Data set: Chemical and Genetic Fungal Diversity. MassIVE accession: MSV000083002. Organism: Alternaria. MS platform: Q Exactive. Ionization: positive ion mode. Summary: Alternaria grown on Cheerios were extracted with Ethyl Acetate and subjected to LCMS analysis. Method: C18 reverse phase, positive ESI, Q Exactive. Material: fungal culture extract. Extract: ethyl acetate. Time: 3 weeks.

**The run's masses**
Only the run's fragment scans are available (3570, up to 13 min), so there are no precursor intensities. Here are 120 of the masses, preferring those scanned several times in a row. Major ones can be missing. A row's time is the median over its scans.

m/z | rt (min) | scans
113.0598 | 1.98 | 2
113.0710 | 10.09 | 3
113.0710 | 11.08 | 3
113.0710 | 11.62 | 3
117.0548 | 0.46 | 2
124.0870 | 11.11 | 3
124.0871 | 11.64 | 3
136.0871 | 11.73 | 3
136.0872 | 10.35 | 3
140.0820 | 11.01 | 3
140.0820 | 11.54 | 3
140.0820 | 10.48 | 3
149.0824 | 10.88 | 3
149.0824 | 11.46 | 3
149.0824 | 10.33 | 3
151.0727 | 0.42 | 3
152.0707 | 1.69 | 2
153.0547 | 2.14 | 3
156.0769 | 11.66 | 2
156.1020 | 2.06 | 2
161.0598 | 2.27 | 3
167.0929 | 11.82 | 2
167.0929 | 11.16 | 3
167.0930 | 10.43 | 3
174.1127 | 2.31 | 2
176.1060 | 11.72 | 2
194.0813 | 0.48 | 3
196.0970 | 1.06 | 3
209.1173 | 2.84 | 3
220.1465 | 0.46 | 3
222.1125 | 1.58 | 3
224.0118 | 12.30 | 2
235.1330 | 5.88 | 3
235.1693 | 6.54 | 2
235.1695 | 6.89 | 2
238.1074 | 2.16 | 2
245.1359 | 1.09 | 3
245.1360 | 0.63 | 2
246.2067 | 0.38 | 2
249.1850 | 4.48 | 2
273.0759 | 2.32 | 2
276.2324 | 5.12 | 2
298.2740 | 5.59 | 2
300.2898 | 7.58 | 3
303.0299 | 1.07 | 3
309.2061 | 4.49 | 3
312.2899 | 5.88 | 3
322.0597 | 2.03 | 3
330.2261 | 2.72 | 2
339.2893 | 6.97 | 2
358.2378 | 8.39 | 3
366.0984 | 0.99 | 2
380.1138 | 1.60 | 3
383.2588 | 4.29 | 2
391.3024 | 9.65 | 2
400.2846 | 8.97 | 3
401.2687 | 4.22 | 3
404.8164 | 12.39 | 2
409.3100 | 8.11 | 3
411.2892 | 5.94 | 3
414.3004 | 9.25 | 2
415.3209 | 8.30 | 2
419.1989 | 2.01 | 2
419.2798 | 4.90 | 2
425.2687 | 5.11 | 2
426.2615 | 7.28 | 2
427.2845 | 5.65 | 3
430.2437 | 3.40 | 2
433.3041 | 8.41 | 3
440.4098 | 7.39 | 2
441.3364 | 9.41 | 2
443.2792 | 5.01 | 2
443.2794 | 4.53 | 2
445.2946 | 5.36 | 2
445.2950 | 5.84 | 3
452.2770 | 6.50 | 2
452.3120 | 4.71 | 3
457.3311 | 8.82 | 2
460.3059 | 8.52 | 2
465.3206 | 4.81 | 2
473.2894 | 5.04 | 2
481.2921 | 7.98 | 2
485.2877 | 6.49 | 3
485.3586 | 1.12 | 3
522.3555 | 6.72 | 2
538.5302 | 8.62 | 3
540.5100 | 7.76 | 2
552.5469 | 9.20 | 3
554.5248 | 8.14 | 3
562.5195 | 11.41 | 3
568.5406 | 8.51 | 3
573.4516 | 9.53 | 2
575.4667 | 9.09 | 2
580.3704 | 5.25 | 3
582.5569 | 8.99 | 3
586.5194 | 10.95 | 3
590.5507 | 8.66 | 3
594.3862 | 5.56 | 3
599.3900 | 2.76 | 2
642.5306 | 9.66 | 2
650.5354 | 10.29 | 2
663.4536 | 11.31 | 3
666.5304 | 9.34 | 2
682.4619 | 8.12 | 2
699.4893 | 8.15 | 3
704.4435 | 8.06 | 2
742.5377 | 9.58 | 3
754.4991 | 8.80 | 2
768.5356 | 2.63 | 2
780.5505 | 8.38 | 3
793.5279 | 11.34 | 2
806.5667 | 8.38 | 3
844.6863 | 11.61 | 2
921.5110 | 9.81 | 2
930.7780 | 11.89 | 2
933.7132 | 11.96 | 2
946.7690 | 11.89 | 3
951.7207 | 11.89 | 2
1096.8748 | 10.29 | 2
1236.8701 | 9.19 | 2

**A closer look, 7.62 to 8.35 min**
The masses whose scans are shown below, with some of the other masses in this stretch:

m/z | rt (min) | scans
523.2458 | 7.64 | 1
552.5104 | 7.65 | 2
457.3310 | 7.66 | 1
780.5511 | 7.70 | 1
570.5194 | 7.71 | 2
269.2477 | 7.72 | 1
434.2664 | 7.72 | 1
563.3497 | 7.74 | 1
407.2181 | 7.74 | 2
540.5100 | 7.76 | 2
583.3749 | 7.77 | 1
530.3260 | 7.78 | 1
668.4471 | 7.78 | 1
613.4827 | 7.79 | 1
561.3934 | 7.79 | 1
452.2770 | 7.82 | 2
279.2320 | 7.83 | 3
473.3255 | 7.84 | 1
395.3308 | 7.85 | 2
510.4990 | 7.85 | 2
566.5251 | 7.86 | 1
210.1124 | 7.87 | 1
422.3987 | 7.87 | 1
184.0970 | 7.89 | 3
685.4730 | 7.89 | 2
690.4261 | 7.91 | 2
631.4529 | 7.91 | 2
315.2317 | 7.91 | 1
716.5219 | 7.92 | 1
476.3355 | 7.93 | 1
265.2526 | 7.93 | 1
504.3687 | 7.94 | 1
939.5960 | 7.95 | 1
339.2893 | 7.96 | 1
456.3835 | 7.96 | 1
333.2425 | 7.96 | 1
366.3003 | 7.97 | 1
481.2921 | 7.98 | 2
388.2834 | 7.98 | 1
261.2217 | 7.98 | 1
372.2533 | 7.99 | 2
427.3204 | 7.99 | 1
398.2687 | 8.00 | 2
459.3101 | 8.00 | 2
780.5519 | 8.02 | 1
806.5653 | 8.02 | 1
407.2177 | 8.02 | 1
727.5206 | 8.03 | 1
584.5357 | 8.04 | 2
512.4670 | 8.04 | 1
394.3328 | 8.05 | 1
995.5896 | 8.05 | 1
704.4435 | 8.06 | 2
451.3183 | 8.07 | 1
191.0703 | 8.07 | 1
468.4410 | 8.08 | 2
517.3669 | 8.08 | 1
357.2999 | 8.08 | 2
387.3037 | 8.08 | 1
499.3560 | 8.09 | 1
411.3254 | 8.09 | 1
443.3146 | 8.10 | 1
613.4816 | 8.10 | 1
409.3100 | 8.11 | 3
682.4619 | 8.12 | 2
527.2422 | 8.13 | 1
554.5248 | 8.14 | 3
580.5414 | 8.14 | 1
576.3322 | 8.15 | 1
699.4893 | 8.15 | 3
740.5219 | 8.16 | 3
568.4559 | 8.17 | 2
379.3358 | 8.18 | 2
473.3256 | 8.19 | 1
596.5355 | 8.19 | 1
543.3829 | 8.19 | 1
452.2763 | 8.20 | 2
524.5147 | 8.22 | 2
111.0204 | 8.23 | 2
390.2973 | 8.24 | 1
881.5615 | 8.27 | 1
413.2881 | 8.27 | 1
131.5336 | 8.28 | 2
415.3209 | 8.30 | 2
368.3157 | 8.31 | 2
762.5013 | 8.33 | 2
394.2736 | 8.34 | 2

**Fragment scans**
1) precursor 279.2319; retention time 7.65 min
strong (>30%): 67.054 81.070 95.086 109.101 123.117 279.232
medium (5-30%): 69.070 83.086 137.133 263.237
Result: The ion is C18H31O2+. Class: Fatty Acyls.
Peak assignments:
- 279.232 C18H31O2+ precursor
- 137.133 C10H17+
- 123.117 C9H15+
- 109.101 C8H13+
- 95.086 C7H11+
- 83.086 C6H11+
- 81.070 C6H9+
- 69.070 C5H9+
- 67.054 C5H7+

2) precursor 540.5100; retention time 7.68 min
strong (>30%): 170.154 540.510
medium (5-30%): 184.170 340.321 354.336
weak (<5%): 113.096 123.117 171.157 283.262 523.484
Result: Ion formula probably C32H66N3O3+.
Peak assignments:
- 540.510 C32H66N3O3+ precursor
- 354.336 C22H44NO2+
- 340.321 C21H42NO2+
- 184.170 C11H22NO+
- 170.154 C10H20NO+
- 113.096 C7H13O+

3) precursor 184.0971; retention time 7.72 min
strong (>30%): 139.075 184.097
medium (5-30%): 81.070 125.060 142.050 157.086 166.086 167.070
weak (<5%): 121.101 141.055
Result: Likely formula C9H13NO3 ([M+H]+, ion C9H14NO3+).
Peak assignments:
- 184.097 C9H14NO3+ precursor
- 167.070 C9H11O3+ loss of NH3
- 166.086 C9H12NO2+ loss of H2O
- 157.086 C8H13O3+ loss of HCN
- 142.050 C6H8NO3+ loss of C3H6
- 141.055 C7H9O3+ loss of C2H5N
- 139.075 C8H11O2+ loss of CH3NO
- 125.060 C7H9O2+ loss of C2H5NO
- 81.070 C6H9+
Structure candidates for C9H13NO3 [M+H]+, most likely first:
- 0.15 3-Aipta, CC(=O)C1=C(O)C(C(C)C)NC1=O
- 0.85 other

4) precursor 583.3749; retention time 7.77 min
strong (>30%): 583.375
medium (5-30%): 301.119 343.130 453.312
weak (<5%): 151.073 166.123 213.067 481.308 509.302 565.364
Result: Likely formula C29H56N2O6S ([M+Na]+, ion C29H56N2NaO6S+).
Peak assignments:
- 583.375 C29H56N2NaO6S+ precursor
- 565.364 C29H54N2NaO5S+ loss of H2O
- 509.302 C25H46N2NaO5S+ loss of C4H10O
- 481.308 C24H46N2NaO4S+
- 453.312 C23H46N2NaO3S+
- 343.130 C13H24N2NaO5S+
- 166.123 C10H16NO+
- 151.073 C7H12NaO2+
Structure candidates for C29H56N2O6S [M+Na]+, most likely first:
- 0.22 CCCCCCCCCCCCCCCC(O)CC(=O)SCCNC(=O)CCNC(=O)C(O)C(C)(C)CO (in silico)
- 0.78 other

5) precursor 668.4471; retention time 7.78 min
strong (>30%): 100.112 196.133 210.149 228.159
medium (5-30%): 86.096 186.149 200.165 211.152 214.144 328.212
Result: The ion is C35H62N3O9+.
Peak assignments:
- 328.212 C17H30NO5+
- 228.159 C12H22NO3+
- 214.144 C11H20NO3+
- 210.149 C12H20NO2+
- 200.165 C11H22NO2+
- 196.133 C11H18NO2+
- 186.149 C10H20NO2+
- 100.112 C6H14N+
- 86.096 C5H12N+

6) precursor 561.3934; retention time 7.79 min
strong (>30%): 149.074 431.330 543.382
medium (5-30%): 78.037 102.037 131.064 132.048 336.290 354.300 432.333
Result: Elutes with scan 4, and the two masses fit one molecule, C29H56N2O6S, as [M+Na]+ there and [M+H]+ here. The ion is then C29H57N2O6S+.
Peak assignments:
- 543.382 C29H55N2O5S+ loss of H2O
- 431.330 C23H47N2O3S+
- 354.300 C21H40NO3+
- 336.290 C21H38NO2+
- 149.074 C5H13N2OS+
- 132.048 C5H10NOS+
- 131.064 C5H11N2S+
- 102.037 C4H8NS+
- 78.037 C2H8NS+

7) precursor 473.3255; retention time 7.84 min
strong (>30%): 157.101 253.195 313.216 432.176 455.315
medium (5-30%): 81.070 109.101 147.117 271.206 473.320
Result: Likely formula C29H44O5 ([M+H]+, ion C29H45O5+).
Peak assignments:
- 455.315 C29H43O4+ loss of H2O
- 313.216 C21H29O2+
- 271.206 C19H27O+
- 253.195 C19H25+
- 157.101 C12H13+
- 147.117 C11H15+
- 109.101 C8H13+
- 81.070 C6H9+

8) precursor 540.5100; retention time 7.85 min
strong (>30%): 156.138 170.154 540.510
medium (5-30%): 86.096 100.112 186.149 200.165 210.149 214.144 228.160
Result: Ranked ion formulas (unconfirmed): C32H66N3O3+ 0.86. If right, neutral C32H65N3O3, [M+H]+. Assuming C32H66N3O3+: assigned product ions: 228.160 C12H22NO3+, 214.144 C11H20NO3+, 210.149 C12H20NO2+, 200.165 C11H22NO2+, 186.149 C10H20NO2+, 170.154 C10H20NO+, 156.138 C9H18NO+, 100.112 C6H14N+, 86.096 C5H12N+. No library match.

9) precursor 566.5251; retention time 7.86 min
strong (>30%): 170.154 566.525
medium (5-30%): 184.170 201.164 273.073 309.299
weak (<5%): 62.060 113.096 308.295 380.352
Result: Likely formula C34H67N3O3 ([M+H]+, ion C34H68N3O3+). Class: Fatty Acyls.
Peak assignments:
- 566.525 C34H68N3O3+ precursor
- 380.352 C24H46NO2+
- 308.295 C20H38NO+
- 201.164 C15H21+
- 184.170 C11H22NO+
- 170.154 C10H20NO+
- 113.096 C7H13O+
- 62.060 C2H8NO+

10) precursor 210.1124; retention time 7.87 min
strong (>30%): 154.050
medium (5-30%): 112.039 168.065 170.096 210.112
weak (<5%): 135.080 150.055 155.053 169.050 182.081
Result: The ion is C11H16NO3+.
Peak assignments:
- 210.112 C11H16NO3+ precursor
- 168.065 C8H10NO3+ loss of C3H6
- 154.050 C7H8NO3+ loss of C4H8
- 112.039 C5H6NO2+ loss of C6H10O

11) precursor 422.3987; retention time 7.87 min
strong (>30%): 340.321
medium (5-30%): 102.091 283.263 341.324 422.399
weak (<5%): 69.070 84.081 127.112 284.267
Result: The ion is C27H52NO2+.
Peak assignments:
- 422.399 C27H52NO2+ precursor
- 340.321 C21H42NO2+ loss of C6H10
- 283.263 C18H35O2+
- 102.091 C5H12NO+
- 84.081 C5H10N+

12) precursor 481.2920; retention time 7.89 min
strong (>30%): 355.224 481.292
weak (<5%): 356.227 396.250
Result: Likely formula C28H42O5 ([M+Na]+, ion C28H42NaO5+). Class: Prenol lipids.
Peak assignments:
- 481.292 C28H42NaO5+ precursor
- 355.224 C21H32NaO3+

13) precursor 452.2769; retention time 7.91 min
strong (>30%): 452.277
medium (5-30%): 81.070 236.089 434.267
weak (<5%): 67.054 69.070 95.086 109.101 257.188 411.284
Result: Likely formula C26H39NO4 ([M+Na]+, ion C26H39NNaO4+).
Peak assignments:
- 452.277 C26H39NNaO4+ precursor
- 434.267 C26H37NNaO3+ loss of H2O
- 257.188 C16H26NaO+
- 236.089 C10H15NNaO4+
- 109.101 C8H13+
- 95.086 C7H11+
- 81.070 C6H9+
- 69.070 C5H9+
- 67.054 C5H7+

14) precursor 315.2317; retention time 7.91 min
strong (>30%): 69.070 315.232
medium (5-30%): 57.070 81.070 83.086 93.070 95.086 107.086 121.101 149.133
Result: The ion is C21H31O2+.
Peak assignments:
- 315.232 C21H31O2+ precursor
- 149.133 C11H17+
- 107.086 C8H11+
- 95.086 C7H11+
- 93.070 C7H9+
- 83.086 C6H11+
- 81.070 C6H9+
- 69.070 C5H9+
- 57.070 C4H9+

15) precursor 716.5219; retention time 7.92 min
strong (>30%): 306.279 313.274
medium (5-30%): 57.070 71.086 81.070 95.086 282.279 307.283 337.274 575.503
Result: [M+H]+ of PE 34:2, C39H74NO8P.
Peak assignments:
- 575.503 C37H67O4+
- 337.274 C21H37O3+
- 313.274 C19H37O3+
- 306.279 C20H36NO+
- 282.279 C18H36NO+
- 95.086 C7H11+
- 81.070 C6H9+
- 71.086 C5H11+
- 57.070 C4H9+

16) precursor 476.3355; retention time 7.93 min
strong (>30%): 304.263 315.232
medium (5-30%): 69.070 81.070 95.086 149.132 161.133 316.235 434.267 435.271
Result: Comes out with scan 12, and the two masses fit one molecule, C28H42O5, as [M+Na]+ there and [M+NH4]+ here. So this ion is probably C28H46NO5+.
Peak assignments:
- 315.232 C21H31O2+
- 304.263 C20H34NO+
- 161.133 C12H17+
- 149.132 C11H17+
- 95.086 C7H11+
- 81.070 C6H9+
- 69.070 C5H9+

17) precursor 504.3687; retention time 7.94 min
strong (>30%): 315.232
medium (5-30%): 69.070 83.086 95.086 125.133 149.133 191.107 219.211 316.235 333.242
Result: Likely formula C30H46O5 ([M+NH4]+, ion C30H50NO5+).
Peak assignments:
- 333.242 C21H33O3+
- 315.232 C21H31O2+
- 219.211 C16H27+
- 191.107 C12H15O2+
- 149.133 C11H17+
- 125.133 C9H17+
- 95.086 C7H11+
- 83.086 C6H11+
- 69.070 C5H9+

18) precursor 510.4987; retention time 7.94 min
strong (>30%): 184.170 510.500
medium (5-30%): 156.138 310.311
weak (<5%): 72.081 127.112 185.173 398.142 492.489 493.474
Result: Likely formula C31H63N3O2 ([M+H]+, ion C31H64N3O2+). Class: Fatty Acyls.
Peak assignments:
- 510.500 C31H64N3O2+ precursor
- 310.311 C20H40NO+
- 184.170 C11H22NO+
- 156.138 C9H18NO+
- 127.112 C8H15O+

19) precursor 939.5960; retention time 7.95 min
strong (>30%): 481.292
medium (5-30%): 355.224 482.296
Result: Appears at about the same time as scan 12, and together they fit one molecule, C28H42O5, as [M+Na]+ there and [2M+Na]+ here. So this ion is probably C56H84NaO10+.
Peak assignments:
- 481.292 C28H42NaO5+
- 355.224 C21H32NaO3+

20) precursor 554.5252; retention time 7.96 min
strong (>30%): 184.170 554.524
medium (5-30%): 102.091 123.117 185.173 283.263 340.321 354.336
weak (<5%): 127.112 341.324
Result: Ion formula probably C33H68N3O3+. Another ion of the same compound would help confirm this.
Peak assignments:
- 554.524 C33H68N3O3+ precursor
- 354.336 C22H44NO2+
- 340.321 C21H42NO2+
- 283.263 C18H35O2+
- 184.170 C11H22NO+
- 127.112 C8H15O+
- 123.117 C9H15+
- 102.091 C5H12NO+

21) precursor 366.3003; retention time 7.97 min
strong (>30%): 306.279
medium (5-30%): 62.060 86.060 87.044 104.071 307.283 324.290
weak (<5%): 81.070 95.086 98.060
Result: Likely formula C22H39NO3 ([M+H]+, ion C22H40NO3+). Class: Fatty Acyls.
Peak assignments:
- 324.290 C20H38NO2+ loss of C2H2O
- 306.279 C20H36NO+ loss of C2H4O2
- 104.071 C4H10NO2+
- 87.044 C4H7O2+
- 86.060 C4H8NO+
- 62.060 C2H8NO+
Structure candidates for C22H39NO3 [M+H]+, most likely first:
- 0.22 CCCCCC=CCC=CCCCCCCCC(=O)NCCOC(C)=O (in silico)
- 0.78 other

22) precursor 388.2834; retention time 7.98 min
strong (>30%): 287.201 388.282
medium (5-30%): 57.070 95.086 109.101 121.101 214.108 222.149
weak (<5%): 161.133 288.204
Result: Appears at about the same time as scan 21, and together they fit one molecule, C22H39NO3, as [M+H]+ there and [M+Na]+ here. That would make the ion C22H39NNaO3+.
Peak assignments:
- 388.282 C22H39NNaO3+ precursor
- 287.201 C19H27O2+
- 222.149 C13H20NO2+
- 161.133 C12H17+
- 109.101 C8H13+
- 95.086 C7H11+
- 57.070 C4H9+

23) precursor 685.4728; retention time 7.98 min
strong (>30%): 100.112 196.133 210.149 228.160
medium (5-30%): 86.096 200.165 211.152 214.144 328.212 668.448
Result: Likely formula C35H61N3O9 ([M+NH4]+, ion C35H65N4O9+).
Peak assignments:
- 668.448 C35H62N3O9+ loss of NH3
- 328.212 C17H30NO5+
- 228.160 C12H22NO3+
- 214.144 C11H20NO3+
- 210.149 C12H20NO2+
- 200.165 C11H22NO2+
- 196.133 C11H18NO2+
- 100.112 C6H14N+
- 86.096 C5H12N+
Structure candidates for C35H61N3O9 [M+NH4]+, most likely first:
- 0.10 Enniatin A1, CCC(C)C1C(=O)OC(C(C)C)C(=O)N(C)C(C(C)CC)C(=O)OC(C(C)C)C(=O)N(C)C(C(C)C)C(=O)OC(C(C)C)C(=O)N1C
- 0.03 CCC(C)C1C(=O)OC(C(C)C)C(=O)N(C)C(CC(C)C)C(=O)OC(C(C)C)C(=O)N(C)C(C(C)C)C(=O)OC(C(C)C)C(=O)N1C
- 0.87 other

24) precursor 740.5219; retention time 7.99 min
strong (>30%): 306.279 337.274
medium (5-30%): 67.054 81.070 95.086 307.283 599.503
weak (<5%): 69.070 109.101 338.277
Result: Tentatively LNAPE 18:2/N-18:2, CCCCCC=CCC=CCCCCCCCC(=O)NCCOP(=O)(O)OCC(O)COC(=O)CCCCCCCC=CCC=CCCCCC or a related isomer (C41H74NO8P, [M+H]+). Class: Glycerophospholipids.
Peak assignments:
- 599.503 C39H67O4+
- 337.274 C21H37O3+
- 306.279 C20H36NO+
- 109.101 C8H13+
- 95.086 C7H11+
- 81.070 C6H9+
- 69.070 C5H9+
- 67.054 C5H7+

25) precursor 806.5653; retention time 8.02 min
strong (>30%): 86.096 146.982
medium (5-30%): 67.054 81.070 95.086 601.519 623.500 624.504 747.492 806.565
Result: Likely formula C44H82NO8P ([M+Na]+, ion C44H82NNaO8P+). Class: Glycerophospholipids.
Peak assignments:
- 806.565 C44H82NNaO8P+ precursor
- 747.492 C41H73NaO8P+ loss of C3H9N
- 146.982 C2H5NaO4P+
- 95.086 C7H11+
- 86.096 C5H12N+
- 81.070 C6H9+
- 67.054 C5H7+

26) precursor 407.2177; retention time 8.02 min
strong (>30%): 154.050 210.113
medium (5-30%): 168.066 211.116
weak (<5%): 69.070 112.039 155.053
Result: Ranked ion formulas (unconfirmed): C21H31N2O6+ 0.68. Assuming C21H31N2O6+: assigned ions: 210.113 C11H16NO3+, 168.066 C8H10NO3+, 154.050 C7H8NO3+, 112.039 C5H6NO2+. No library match.

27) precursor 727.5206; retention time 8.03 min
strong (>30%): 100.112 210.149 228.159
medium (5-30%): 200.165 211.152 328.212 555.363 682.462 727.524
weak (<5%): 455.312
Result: Ion formula probably C38H71N4O9+.
Peak assignments:
- 727.524 C38H71N4O9+ precursor
- 682.462 C36H64N3O9+ loss of C2H7N
- 555.363 C29H51N2O8+
- 455.312 C24H43N2O6+
- 328.212 C17H30NO5+
- 228.159 C12H22NO3+
- 210.149 C12H20NO2+
- 200.165 C11H22NO2+
- 100.112 C6H14N+

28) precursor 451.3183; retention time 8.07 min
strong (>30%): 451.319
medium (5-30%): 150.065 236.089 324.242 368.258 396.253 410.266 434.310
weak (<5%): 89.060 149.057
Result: Ion formula probably C28H44NaO3+. A better scan would help confirm this.

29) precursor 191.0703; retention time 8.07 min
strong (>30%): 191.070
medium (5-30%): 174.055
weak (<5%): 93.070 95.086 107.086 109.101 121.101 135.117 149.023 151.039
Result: Ion formula probably C11H11O3+. May be an in-source fragment.

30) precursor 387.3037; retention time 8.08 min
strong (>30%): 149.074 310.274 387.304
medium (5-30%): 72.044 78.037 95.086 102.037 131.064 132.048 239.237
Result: Likely formula C21H42N2O2S ([M+H]+, ion C21H43N2O2S+).
Peak assignments:
- 387.304 C21H43N2O2S+ precursor
- 310.274 C19H36NO2+ loss of C2H7NS
- 239.237 C16H31O+
- 149.074 C5H13N2OS+
- 132.048 C5H10NOS+
- 131.064 C5H11N2S+
- 102.037 C4H8NS+
- 95.086 C7H11+
- 78.037 C2H8NS+
- 72.044 C3H6NO+
Structure candidates for C21H42N2O2S [M+H]+, most likely first:
- 0.14 CCCCCCCCCCCCCCCC(=O)NCCC(=O)NCCS (in silico)
- 0.86 other

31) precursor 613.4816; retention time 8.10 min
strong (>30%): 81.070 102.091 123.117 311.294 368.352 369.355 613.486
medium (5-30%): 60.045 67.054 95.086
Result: Ion formula probably C39H65O5+. A better scan would help confirm this.
Peak assignments:
- 613.486 C39H65O5+ precursor
- 311.294 C20H39O2+
- 123.117 C9H15+
- 95.086 C7H11+
- 81.070 C6H9+
- 67.054 C5H7+

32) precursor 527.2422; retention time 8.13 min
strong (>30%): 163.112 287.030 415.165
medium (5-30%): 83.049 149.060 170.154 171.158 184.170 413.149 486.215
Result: By mass alone: 170.154 C10H20NO+, 163.112 C11H15O+, 83.049 C5H7O+. Ranked ion formulas (unconfirmed): C25H39N2O8S+ 0.11. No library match.

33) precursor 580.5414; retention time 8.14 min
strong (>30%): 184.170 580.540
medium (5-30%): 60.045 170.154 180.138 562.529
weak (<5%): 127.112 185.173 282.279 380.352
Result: Ion formula probably C35H70N3O3+.
Peak assignments:
- 580.540 C35H70N3O3+ precursor
- 380.352 C24H46NO2+
- 282.279 C18H36NO+
- 184.170 C11H22NO+
- 180.138 C11H18NO+
- 170.154 C10H20NO+
- 127.112 C8H15O+
- 60.045 C2H6NO+

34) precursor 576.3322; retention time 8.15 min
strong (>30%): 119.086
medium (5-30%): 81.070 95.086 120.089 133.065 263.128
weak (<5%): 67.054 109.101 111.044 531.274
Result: Ranked ion formulas (unconfirmed): C35H46NO6+ 0.77. Assuming C35H46NO6+: assigned product ions: 531.274 C33H39O6+, 263.128 C15H19O4+, 133.065 C9H9O+, 119.086 C9H11+, 95.086 C7H11+, 81.070 C6H9+, 67.054 C5H7+. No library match.

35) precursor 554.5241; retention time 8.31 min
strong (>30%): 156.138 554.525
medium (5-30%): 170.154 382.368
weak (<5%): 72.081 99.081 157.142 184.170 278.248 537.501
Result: Ranked ion formulas (unconfirmed): C33H68N3O3+ 0.83. If right, neutral C33H67N3O3, [M+H]+. Assuming C33H68N3O3+: assigned ions: 382.368 C24H48NO2+, 170.154 C10H20NO+, 156.138 C9H18NO+. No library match.

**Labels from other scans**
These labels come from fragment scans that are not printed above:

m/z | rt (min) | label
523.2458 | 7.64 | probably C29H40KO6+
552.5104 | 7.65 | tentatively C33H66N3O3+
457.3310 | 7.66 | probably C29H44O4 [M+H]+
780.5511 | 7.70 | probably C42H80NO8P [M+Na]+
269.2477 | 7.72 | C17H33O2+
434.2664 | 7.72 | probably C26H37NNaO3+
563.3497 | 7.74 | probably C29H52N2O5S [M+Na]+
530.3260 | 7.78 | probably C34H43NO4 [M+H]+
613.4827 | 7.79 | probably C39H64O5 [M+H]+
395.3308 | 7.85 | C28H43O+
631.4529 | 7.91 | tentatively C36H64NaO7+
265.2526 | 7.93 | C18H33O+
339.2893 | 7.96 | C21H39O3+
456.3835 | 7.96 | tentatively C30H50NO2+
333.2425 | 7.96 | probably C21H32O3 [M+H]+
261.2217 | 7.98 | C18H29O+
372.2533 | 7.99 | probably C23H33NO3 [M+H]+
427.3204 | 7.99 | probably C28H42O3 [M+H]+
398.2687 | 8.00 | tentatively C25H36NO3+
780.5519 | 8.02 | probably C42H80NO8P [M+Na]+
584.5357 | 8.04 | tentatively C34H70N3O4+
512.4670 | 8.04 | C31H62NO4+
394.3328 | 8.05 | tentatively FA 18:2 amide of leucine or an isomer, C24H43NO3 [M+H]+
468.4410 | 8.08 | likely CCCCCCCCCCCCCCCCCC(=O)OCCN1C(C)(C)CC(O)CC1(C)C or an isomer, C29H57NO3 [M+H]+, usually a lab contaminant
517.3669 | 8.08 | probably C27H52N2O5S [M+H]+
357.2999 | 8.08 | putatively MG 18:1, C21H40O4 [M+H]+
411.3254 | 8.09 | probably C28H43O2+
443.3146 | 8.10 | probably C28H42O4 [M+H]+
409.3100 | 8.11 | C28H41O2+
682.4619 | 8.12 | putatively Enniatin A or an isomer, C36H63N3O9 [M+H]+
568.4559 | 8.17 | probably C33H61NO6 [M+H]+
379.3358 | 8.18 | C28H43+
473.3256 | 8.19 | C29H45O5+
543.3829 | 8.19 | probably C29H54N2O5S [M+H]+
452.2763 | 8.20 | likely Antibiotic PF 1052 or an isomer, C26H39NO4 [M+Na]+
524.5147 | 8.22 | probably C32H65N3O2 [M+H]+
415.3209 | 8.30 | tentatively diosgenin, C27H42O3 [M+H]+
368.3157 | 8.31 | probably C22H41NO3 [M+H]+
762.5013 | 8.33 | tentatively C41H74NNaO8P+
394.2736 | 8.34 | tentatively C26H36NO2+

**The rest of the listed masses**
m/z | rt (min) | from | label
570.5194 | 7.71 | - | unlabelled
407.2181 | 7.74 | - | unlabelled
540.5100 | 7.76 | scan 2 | tentatively C32H66N3O3+
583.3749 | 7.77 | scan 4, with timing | probably [M+Na]+ of the molecule that gives 561.3934 (C29H56N2O6S)
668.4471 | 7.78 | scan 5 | C35H62N3O9+
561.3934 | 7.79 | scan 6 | probably C29H56N2O6S [M+H]+
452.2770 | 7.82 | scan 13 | probably C26H39NO4 [M+Na]+
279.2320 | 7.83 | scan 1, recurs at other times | C18H31O2+ (perhaps background, or a peak's tail)
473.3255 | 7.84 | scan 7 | probably C29H44O5 [M+H]+
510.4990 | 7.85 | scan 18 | probably C31H63N3O2 [M+H]+
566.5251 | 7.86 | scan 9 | probably C34H67N3O3 [M+H]+
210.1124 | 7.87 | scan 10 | C11H16NO3+
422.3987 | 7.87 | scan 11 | C27H52NO2+
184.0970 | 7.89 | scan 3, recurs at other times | probably C9H13NO3 [M+H]+ (perhaps background, or a peak's tail)
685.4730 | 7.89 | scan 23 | probably C35H61N3O9 [M+NH4]+
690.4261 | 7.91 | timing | probably [M+Na]+ of the molecule that gives 685.4730 (C35H61N3O9)
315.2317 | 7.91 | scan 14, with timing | probably [M+H-H2O]+ of the molecule that gives 333.2425 (C21H32O3)
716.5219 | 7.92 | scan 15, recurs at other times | PE 34:2, C39H74NO8P [M+H]+ (perhaps background, or a peak's tail)
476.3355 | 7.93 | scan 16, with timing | probably [M+NH4]+ of the molecule that gives 481.2921 (C28H42O5)
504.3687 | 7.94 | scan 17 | probably C30H46O5 [M+NH4]+
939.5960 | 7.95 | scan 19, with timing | probably [2M+Na]+ of the molecule that gives 481.2921 (C28H42O5)
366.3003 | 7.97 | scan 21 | probably C22H39NO3 [M+H]+
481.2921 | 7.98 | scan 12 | probably C28H42O5 [M+Na]+
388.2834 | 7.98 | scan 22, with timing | probably [M+Na]+ of the molecule that gives 366.3003 (C22H39NO3)
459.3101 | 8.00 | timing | probably [M+H]+ of the molecule that gives 481.2921 (C28H42O5)
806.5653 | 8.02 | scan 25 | probably C44H82NO8P [M+Na]+
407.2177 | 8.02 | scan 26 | unlabelled
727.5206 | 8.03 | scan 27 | tentatively C38H71N4O9+
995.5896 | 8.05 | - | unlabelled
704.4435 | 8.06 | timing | probably [M+Na]+ of the molecule that gives 682.4619 (putatively Enniatin A or an isomer)
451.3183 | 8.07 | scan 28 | tentatively C28H44NaO3+
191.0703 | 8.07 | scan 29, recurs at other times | tentatively C11H11O3+ (perhaps background, or a peak's tail)
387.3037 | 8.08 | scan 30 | probably C21H42N2O2S [M+H]+
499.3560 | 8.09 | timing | probably [M+H-H2O]+ of the molecule that gives 517.3669 (C27H52N2O5S)
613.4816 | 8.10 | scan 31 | tentatively C39H65O5+
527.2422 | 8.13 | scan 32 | unlabelled
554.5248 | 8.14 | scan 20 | tentatively C33H68N3O3+
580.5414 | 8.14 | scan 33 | tentatively C35H70N3O3+
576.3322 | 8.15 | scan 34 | unlabelled
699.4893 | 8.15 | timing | probably [M+NH4]+ of the molecule that gives 682.4619 (putatively Enniatin A or an isomer)
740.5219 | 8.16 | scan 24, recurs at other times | tentatively LNAPE 18:2/N-18:2 or an isomer, C41H74NO8P [M+H]+ (perhaps background, or a peak's tail)
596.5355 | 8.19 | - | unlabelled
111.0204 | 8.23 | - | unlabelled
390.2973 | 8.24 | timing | probably [M+Na]+ of the molecule that gives 368.3157 (C22H41NO3)
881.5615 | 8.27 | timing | probably [2M+Na]+ of the molecule that gives 452.2763 (likely Antibiotic PF 1052 or an isomer)
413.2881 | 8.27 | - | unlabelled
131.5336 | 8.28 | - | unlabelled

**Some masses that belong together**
- At 7.79 min, 2 masses probably come from one molecule, C29H56N2O6S: 561.3934 [M+H]+ and 583.3749 [M+Na]+.
- At 7.89 min, 2 masses probably come from one molecule, C35H61N3O9: 685.4730 [M+NH4]+ and 690.4261 [M+Na]+.
- At 7.96 min, 2 masses probably come from one molecule, C21H32O3: 333.2425 [M+H]+ and 315.2317 [M+H-H2O]+.
- At 7.97 min, 2 masses probably come from one molecule, C22H39NO3: 366.3003 [M+H]+ and 388.2834 [M+Na]+.
- At 7.98 min, 4 masses probably come from one molecule, C28H42O5: 481.2921 [M+Na]+, 459.3101 [M+H]+, 476.3355 [M+NH4]+ and 939.5960 [2M+Na]+.
- At 8.08 min, 2 masses probably come from one molecule, C27H52N2O5S: 517.3669 [M+H]+ and 499.3560 [M+H-H2O]+.
- At 8.12 min, 3 masses probably come from one molecule, putatively Enniatin A or an isomer (C36H63N3O9): 682.4619 [M+H]+, 704.4435 [M+Na]+ and 699.4893 [M+NH4]+.
- At 8.20 min, 2 masses probably come from one molecule, likely Antibiotic PF 1052 or an isomer (C26H39NO4): 452.2763 [M+Na]+ and 881.5615 [2M+Na]+.
- At 8.31 min, 2 masses probably come from one molecule, C22H41NO3: 368.3157 [M+H]+ and 390.2973 [M+Na]+.